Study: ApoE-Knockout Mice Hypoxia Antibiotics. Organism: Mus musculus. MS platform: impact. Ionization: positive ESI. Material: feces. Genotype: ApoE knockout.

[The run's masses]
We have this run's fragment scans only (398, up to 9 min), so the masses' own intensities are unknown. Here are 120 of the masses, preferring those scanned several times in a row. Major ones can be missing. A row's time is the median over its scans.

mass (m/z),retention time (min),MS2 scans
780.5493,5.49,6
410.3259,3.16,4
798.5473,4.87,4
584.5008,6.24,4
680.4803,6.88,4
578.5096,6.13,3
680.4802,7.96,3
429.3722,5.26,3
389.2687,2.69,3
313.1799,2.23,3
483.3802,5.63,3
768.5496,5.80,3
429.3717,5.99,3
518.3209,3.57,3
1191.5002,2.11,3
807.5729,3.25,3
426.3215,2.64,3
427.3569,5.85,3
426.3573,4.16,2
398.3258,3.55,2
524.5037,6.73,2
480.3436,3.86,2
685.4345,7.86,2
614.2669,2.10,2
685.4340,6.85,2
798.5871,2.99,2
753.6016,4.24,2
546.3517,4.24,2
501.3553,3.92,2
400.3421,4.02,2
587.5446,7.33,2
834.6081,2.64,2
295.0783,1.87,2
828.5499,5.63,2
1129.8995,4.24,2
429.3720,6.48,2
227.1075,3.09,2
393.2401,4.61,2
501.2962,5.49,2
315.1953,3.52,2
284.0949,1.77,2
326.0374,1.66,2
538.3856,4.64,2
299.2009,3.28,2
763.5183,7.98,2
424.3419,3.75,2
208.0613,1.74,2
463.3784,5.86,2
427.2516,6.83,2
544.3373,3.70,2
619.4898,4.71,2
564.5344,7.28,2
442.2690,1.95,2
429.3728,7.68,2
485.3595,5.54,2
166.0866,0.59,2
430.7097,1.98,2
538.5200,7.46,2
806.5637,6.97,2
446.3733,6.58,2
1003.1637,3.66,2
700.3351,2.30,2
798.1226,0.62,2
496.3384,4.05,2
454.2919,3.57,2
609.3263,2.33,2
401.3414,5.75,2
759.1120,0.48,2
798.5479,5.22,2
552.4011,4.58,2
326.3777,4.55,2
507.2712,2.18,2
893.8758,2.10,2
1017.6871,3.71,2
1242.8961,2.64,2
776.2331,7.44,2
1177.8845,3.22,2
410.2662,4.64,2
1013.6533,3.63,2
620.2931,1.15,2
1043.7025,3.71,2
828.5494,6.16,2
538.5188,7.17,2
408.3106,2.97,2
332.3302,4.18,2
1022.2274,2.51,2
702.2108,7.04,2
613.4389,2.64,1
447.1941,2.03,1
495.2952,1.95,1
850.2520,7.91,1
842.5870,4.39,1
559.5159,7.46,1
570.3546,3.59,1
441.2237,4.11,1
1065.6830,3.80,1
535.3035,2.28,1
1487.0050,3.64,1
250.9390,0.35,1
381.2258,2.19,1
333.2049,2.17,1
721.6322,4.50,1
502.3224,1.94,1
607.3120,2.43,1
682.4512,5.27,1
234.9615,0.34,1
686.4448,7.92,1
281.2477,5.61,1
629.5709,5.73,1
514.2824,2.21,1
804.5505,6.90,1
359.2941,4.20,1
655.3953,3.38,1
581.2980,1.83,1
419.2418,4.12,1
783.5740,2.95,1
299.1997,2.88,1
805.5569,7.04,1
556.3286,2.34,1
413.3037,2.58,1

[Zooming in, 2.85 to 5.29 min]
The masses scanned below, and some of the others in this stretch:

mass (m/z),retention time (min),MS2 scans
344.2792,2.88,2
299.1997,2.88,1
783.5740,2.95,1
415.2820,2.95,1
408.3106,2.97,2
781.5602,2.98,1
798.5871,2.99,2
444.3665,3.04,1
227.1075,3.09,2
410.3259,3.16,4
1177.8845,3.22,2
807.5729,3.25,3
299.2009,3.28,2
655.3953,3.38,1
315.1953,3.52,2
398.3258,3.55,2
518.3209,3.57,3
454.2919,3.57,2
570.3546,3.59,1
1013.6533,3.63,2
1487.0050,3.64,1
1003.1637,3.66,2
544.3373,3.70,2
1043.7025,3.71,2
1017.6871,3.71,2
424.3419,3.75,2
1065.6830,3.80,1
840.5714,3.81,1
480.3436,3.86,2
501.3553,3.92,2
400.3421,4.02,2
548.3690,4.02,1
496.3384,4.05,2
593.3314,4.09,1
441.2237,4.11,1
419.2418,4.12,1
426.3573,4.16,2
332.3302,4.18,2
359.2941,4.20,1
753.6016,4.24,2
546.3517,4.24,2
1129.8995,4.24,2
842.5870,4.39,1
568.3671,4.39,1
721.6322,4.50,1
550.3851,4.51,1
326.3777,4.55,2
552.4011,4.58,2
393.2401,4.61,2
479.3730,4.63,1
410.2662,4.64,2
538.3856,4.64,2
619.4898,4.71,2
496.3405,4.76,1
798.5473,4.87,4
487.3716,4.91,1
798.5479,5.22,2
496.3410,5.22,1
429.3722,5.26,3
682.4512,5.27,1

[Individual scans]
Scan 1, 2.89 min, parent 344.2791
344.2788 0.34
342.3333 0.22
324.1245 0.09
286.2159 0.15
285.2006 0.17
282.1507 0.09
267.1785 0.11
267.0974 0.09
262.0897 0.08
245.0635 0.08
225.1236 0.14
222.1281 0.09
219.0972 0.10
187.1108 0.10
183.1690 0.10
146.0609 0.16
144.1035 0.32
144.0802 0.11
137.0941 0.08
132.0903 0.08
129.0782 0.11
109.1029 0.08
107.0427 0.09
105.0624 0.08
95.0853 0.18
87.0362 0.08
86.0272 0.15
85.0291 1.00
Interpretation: Composition C19H38NO4+; not identified further.

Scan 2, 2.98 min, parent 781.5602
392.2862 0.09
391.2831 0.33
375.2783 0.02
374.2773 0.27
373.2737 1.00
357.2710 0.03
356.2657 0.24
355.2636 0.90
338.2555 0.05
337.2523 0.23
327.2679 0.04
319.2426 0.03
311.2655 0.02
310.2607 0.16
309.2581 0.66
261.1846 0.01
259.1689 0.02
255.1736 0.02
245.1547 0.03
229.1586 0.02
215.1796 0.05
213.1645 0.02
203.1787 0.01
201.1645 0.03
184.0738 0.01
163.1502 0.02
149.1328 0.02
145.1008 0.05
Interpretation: Composition C48H77O8+; not identified further.

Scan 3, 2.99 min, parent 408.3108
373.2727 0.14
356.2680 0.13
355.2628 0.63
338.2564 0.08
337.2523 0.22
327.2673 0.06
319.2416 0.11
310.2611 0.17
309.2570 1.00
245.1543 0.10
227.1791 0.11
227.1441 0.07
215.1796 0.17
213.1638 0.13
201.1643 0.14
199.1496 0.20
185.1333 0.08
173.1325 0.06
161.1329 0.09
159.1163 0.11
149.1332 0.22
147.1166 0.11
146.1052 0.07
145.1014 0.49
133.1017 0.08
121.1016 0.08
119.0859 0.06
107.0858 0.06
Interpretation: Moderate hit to 12-Ketolithocholic acid, CC(CCC(=O)O)C1CCC2C3CCC4CC(O)CCC4(C)C3CC(=O)C12C; C24H38O4 as [M+NH4]+. The formula is firmer than the structure.

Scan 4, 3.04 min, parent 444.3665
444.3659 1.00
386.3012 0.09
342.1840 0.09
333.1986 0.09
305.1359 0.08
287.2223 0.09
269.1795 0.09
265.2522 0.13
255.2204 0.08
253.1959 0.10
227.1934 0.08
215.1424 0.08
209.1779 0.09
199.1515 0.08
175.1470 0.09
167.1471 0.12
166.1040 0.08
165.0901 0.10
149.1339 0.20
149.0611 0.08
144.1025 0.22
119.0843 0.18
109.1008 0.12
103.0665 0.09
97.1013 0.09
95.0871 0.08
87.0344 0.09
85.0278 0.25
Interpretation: Level 3: CAR 18:0;O | C25H49NO5 | [M+H]+.

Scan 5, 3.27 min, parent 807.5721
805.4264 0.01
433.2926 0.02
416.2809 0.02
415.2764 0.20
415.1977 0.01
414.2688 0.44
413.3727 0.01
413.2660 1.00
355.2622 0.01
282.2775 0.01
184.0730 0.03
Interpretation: Composition C48H80NaO8+; not identified further.
Candidates for C24H40O4 [2M+Na]+, with the chance of each:
  0.12 ChenoDeoxyCholic acid, CC(CCC(=O)O)C1CCC2C3C(O)CC4CC(O)CCC4(C)C3CCC12C
  0.09 Hyodeoxycholic acid, CC(CCC(=O)O)C1CCC2C3CC(O)C4CC(O)CCC4(C)C3CCC12C
  0.07 CC(CCC(=O)O)C1CCC2C3CCC4CC(O)CCC4(C)C3C(O)CC12C
  0.03 Isodeoxycholic acid, CC(CCC(=O)O)C1CCC2C3C(O)CC4CCCCC4(C)C3CC(O)C12C
  0.69 not listed

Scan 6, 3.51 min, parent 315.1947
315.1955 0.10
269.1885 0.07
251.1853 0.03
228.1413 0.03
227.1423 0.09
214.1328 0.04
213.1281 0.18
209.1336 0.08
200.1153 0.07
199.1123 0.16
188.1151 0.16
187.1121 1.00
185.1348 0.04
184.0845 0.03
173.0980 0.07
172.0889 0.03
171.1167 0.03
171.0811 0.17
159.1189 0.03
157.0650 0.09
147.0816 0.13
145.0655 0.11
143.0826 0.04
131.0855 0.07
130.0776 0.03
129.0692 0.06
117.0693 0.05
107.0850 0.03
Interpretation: Neutral formula C20H26O3 ([M+H]+); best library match 1,4a-dimethyl-9-oxo-7-propan-2-yl-3,4,10,10a-tetrahydro-2H-phenanthrene-1-carboxylic acid, SMILES CC(C)c1ccc2c(c1)C(=O)CC1C(C)(C(=O)O)CCCC21C.

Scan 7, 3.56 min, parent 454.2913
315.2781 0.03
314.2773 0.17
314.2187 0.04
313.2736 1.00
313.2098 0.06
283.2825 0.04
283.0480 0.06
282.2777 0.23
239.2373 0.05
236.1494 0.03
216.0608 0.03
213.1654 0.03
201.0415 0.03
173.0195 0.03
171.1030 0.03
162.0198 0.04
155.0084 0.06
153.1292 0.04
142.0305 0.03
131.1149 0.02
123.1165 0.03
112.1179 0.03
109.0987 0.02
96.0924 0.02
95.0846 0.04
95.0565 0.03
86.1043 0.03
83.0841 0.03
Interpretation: Fragments are those of a lysophosphatidylethanolamine. Mass fits LPE 16:0, C21H44NO7P, as [M+H]+.

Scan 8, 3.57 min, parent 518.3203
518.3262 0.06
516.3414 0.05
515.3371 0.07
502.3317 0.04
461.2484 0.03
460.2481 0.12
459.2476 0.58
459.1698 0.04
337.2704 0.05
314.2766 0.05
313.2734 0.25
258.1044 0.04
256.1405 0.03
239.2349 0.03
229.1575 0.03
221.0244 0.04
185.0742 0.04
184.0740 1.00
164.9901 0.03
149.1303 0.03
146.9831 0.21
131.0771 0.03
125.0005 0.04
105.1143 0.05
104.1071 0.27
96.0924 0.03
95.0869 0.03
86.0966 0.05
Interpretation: Composition C24H50NNaO7P+; not identified further.

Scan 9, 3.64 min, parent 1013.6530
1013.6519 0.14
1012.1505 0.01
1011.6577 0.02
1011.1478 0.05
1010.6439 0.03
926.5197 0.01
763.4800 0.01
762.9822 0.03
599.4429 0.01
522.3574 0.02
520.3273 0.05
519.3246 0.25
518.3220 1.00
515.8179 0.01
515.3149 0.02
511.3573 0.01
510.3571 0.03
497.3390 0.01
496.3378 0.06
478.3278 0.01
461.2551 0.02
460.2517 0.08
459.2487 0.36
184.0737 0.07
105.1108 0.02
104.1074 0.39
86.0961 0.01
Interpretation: Composition C48H100N2NaO14P2+; not identified further.

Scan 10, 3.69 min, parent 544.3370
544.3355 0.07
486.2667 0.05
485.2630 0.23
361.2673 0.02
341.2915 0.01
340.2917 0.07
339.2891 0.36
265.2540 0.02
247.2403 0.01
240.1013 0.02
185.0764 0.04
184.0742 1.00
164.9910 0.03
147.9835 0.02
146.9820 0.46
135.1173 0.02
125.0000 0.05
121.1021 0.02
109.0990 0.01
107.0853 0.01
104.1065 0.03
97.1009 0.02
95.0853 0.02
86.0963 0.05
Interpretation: Composition C26H52NNaO7P+; not identified further.

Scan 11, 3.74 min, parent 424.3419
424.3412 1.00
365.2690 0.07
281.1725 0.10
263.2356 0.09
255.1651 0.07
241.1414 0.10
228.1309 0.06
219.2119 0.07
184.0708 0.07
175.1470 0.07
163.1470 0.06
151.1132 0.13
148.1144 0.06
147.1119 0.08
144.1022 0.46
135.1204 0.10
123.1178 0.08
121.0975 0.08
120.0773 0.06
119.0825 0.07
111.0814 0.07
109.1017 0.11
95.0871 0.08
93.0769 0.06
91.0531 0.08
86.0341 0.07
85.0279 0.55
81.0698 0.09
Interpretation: acylcarnitine; CAR 18:2; C25H45NO4; [M+H]+.

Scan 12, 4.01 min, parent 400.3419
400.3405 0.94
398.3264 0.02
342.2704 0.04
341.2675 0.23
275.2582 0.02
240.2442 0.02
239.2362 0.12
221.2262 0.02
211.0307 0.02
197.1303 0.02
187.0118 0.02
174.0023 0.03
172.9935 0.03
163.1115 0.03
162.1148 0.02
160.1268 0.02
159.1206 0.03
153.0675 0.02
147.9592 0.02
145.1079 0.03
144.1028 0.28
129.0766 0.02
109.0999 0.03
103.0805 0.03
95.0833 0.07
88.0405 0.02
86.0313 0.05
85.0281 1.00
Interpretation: Level 3: CAR 16:0 | C23H45NO4 | [M+H]+.

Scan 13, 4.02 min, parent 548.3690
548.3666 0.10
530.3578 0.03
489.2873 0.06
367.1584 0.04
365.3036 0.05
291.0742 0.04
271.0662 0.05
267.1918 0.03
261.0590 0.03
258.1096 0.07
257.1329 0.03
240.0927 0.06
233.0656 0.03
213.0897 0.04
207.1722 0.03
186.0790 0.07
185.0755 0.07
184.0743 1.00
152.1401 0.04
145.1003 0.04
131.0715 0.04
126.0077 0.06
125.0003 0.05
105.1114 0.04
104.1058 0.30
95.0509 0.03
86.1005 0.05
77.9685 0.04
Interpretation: Fragments are those of a lysophosphatidylcholine. Mass fits LPC 20:2, C28H54NO7P, as [M+H]+.

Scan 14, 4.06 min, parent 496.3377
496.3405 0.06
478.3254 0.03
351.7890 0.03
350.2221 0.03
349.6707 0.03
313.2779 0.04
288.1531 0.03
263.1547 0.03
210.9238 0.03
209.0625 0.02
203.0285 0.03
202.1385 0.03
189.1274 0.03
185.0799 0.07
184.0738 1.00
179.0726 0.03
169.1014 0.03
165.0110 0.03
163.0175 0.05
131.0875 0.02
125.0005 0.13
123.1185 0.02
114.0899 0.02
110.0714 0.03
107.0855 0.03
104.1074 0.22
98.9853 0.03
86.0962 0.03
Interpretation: Lipid: LPC 16:0 (C24H50NO7P, [M+H]+). The spectrum gives chain length, not branching or attachment site.

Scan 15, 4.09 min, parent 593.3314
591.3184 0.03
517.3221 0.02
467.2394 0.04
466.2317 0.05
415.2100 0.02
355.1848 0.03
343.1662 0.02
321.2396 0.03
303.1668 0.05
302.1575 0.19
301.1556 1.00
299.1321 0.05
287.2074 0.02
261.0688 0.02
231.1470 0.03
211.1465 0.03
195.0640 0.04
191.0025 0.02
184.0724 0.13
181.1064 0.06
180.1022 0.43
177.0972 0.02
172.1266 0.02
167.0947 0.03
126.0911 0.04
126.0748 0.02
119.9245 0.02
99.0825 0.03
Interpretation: Ion C33H45N4O6+, likely [M+H]+ of C33H44N4O6; structure open.
Candidates for C33H44N4O6 [M+H]+, with the chance of each:
  0.45 Urobilinogen, CCC1=C(C)C(Cc2[nH]c(Cc3[nH]c(CC4NC(=O)C(C)=C4CC)c(C)c3CCC(=O)O)c(CCC(=O)O)c2C)NC1=O
  0.55 not listed

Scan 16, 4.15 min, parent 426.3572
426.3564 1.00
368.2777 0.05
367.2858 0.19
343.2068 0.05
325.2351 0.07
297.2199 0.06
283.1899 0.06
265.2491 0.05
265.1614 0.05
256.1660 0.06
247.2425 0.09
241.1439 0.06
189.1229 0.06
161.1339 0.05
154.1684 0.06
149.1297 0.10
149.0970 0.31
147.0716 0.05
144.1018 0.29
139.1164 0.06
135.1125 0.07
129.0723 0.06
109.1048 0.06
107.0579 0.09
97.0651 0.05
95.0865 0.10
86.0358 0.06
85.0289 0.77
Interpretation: CAR 18:1, C25H47NO4, [M+H]+; acylcarnitine by its class-specific fragments.

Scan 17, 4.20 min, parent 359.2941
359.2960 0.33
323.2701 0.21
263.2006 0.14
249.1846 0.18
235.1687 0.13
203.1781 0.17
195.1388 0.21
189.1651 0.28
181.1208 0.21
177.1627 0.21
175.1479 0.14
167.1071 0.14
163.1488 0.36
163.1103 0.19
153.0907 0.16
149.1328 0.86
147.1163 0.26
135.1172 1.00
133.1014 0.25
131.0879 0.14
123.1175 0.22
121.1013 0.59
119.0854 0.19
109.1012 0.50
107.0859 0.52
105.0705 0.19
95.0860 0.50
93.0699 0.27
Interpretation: Composition C24H39O2+; not identified further. Class: Steroids and steroid derivatives.

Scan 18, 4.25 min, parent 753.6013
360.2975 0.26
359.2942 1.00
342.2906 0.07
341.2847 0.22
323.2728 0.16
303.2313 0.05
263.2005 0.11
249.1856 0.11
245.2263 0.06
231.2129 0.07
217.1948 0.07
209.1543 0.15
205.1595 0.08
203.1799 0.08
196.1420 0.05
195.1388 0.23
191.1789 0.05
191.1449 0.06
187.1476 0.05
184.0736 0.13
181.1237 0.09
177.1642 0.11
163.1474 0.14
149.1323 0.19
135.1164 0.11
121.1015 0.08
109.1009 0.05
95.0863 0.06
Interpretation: Composition C48H81O6+; not identified further.

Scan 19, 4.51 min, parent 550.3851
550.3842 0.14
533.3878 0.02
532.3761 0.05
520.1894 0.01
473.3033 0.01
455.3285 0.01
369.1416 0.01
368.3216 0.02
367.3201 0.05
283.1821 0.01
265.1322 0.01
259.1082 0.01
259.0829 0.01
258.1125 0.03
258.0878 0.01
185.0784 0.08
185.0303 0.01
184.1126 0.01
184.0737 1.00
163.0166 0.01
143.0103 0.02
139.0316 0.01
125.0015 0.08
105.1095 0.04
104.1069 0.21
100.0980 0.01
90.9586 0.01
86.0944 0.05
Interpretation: Lipid: LPC 20:1 (C28H56NO7P, [M+H]+).

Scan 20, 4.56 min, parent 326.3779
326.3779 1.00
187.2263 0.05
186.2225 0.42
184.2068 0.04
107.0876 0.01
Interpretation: Didecyl-dimethylammonium, CCCCCCCCCC[N+](C)(C)CCCCCCCCCC or a close isomer (C22H48N, [M]+).
Candidates for C22H48N [M]+, with the chance of each:
  0.48 Didecyl-dimethylammonium, CCCCCCCCCC[N+](C)(C)CCCCCCCCCC
  0.52 not listed

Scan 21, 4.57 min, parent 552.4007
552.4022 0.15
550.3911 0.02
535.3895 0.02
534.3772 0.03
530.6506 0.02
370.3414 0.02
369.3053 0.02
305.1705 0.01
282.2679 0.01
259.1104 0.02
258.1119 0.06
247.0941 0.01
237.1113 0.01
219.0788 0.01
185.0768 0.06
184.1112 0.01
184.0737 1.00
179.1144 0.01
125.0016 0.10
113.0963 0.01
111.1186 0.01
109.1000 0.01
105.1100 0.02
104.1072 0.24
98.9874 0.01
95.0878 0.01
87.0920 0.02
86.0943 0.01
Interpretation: Level 3: LPC 20:0 | C28H58NO7P | [M+H]+. Branching and the place of the chain on the backbone are not determined.

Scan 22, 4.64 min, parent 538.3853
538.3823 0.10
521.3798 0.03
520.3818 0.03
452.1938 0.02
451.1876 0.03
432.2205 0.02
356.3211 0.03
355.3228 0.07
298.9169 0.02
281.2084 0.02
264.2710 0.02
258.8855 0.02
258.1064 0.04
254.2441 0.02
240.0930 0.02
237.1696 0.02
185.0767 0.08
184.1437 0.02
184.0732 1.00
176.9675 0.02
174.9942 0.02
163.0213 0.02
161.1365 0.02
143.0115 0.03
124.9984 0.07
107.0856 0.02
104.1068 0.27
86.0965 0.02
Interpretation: Level 3: LPC 19:0 | C27H56NO7P | [M+H]+.

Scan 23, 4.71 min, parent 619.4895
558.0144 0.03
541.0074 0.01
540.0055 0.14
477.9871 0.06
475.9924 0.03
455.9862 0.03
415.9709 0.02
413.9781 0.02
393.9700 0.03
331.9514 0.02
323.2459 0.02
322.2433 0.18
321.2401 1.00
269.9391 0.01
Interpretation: Composition C36H68NaO6+; not identified further.

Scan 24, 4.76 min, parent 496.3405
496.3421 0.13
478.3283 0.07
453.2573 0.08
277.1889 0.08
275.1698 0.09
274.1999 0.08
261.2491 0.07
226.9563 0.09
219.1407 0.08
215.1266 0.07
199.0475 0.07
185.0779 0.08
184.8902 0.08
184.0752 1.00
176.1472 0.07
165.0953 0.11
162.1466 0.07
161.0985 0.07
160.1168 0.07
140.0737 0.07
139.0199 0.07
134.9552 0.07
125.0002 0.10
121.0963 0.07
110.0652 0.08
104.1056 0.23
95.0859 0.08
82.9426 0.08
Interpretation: [M+H]+ of LPC 16:0, C24H50NO7P (rule-based lipid annotation).

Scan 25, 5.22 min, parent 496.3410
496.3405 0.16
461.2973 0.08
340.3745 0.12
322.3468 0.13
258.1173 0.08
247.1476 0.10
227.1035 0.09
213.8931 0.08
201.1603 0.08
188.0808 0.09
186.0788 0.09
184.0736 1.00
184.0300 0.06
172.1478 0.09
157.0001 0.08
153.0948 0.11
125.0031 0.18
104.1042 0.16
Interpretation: Composition C24H51NO7P+; not identified further. Class: Glycerophospholipids.

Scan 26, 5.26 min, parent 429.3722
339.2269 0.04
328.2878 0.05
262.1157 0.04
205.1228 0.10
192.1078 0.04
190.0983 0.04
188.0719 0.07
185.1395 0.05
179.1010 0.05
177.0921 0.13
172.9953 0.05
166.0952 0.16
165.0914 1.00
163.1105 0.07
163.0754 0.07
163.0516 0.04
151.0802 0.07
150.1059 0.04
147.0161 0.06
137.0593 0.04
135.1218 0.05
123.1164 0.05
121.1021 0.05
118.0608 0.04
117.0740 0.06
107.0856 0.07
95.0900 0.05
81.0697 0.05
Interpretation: Composition C29H49O2+; not identified further.

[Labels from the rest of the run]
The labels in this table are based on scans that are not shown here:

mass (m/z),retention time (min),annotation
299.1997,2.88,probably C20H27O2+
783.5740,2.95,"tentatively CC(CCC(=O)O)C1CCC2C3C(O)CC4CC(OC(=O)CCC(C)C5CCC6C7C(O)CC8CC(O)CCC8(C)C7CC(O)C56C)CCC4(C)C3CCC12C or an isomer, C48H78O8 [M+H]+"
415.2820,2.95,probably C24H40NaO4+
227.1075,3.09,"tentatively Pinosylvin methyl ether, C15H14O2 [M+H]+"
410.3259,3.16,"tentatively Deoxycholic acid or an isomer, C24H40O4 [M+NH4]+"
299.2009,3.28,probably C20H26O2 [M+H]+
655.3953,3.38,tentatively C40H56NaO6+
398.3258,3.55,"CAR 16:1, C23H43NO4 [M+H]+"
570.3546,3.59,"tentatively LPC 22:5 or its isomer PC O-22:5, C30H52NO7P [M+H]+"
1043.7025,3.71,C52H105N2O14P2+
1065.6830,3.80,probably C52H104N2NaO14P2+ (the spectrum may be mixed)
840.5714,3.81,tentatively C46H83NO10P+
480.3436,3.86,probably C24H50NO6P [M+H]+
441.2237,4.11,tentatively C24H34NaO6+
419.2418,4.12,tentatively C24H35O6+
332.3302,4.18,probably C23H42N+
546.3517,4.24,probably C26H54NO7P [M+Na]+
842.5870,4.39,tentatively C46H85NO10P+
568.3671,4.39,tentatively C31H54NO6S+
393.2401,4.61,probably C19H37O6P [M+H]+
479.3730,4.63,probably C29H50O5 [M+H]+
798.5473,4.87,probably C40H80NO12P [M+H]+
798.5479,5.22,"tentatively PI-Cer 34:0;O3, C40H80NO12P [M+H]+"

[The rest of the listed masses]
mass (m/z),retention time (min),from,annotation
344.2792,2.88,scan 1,C19H38NO4+
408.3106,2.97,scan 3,"tentatively 12-Ketolithocholic acid or an isomer, C24H38O4 [M+NH4]+"
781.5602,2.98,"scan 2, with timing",probably [2M+H]+ of the molecule that gives 408.3106 (tentatively 12-Ketolithocholic acid or an isomer)
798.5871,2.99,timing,probably [2M+NH4]+ of the molecule that gives 408.3106 (tentatively 12-Ketolithocholic acid or an isomer)
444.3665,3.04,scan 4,"CAR 18:0;O, C25H49NO5 [M+H]+"
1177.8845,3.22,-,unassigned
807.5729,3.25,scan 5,C48H80NaO8+
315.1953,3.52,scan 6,"putatively 1,4a-dimethyl-9-oxo-7-propan-2-yl-3,4,10,10a-tetrahydro-2H-phenanthrene-1-carboxylic acid, C20H26O3 [M+H]+"
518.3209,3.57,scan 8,C24H50NNaO7P+
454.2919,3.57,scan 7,"LPE 16:0, C21H44NO7P [M+H]+"
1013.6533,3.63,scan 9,C48H100N2NaO14P2+
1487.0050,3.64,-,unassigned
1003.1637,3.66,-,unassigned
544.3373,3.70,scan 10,C26H52NNaO7P+
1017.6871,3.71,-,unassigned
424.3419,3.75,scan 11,"CAR 18:2, C25H45NO4 [M+H]+"
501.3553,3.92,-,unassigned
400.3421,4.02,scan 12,"CAR 16:0, C23H45NO4 [M+H]+"
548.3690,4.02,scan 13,"LPC 20:2, C28H54NO7P [M+H]+"
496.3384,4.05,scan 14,"LPC 16:0, C24H50NO7P [M+H]+"
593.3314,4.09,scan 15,probably C33H44N4O6 [M+H]+
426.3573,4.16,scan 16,"CAR 18:1, C25H47NO4 [M+H]+"
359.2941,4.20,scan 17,C24H39O2+
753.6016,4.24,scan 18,C48H81O6+
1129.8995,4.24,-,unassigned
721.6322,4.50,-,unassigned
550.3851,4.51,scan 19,"LPC 20:1, C28H56NO7P [M+H]+"
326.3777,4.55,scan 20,"Didecyl-dimethylammonium or an isomer, C22H48N [M]+, usually a lab contaminant"
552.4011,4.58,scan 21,"LPC 20:0, C28H58NO7P [M+H]+"
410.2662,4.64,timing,probably [M+NH4]+ of the molecule that gives 393.2401 (C19H37O6P)
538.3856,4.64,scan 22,"LPC 19:0, C27H56NO7P [M+H]+"
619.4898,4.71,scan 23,C36H68NaO6+
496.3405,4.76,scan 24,"LPC 16:0, C24H50NO7P [M+H]+"
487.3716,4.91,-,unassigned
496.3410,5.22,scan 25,C24H51NO7P+
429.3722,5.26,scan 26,C29H49O2+
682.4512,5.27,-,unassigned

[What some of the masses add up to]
- At 2.97 min, 3 masses probably come from one molecule, tentatively 12-Ketolithocholic acid or an isomer (C24H38O4): 408.3106 [M+NH4]+, 781.5602 [2M+H]+ and 798.5871 [2M+NH4]+.
- At 4.61 min, 2 masses probably come from one molecule, C19H37O6P: 393.2401 [M+H]+ and 410.2662 [M+NH4]+.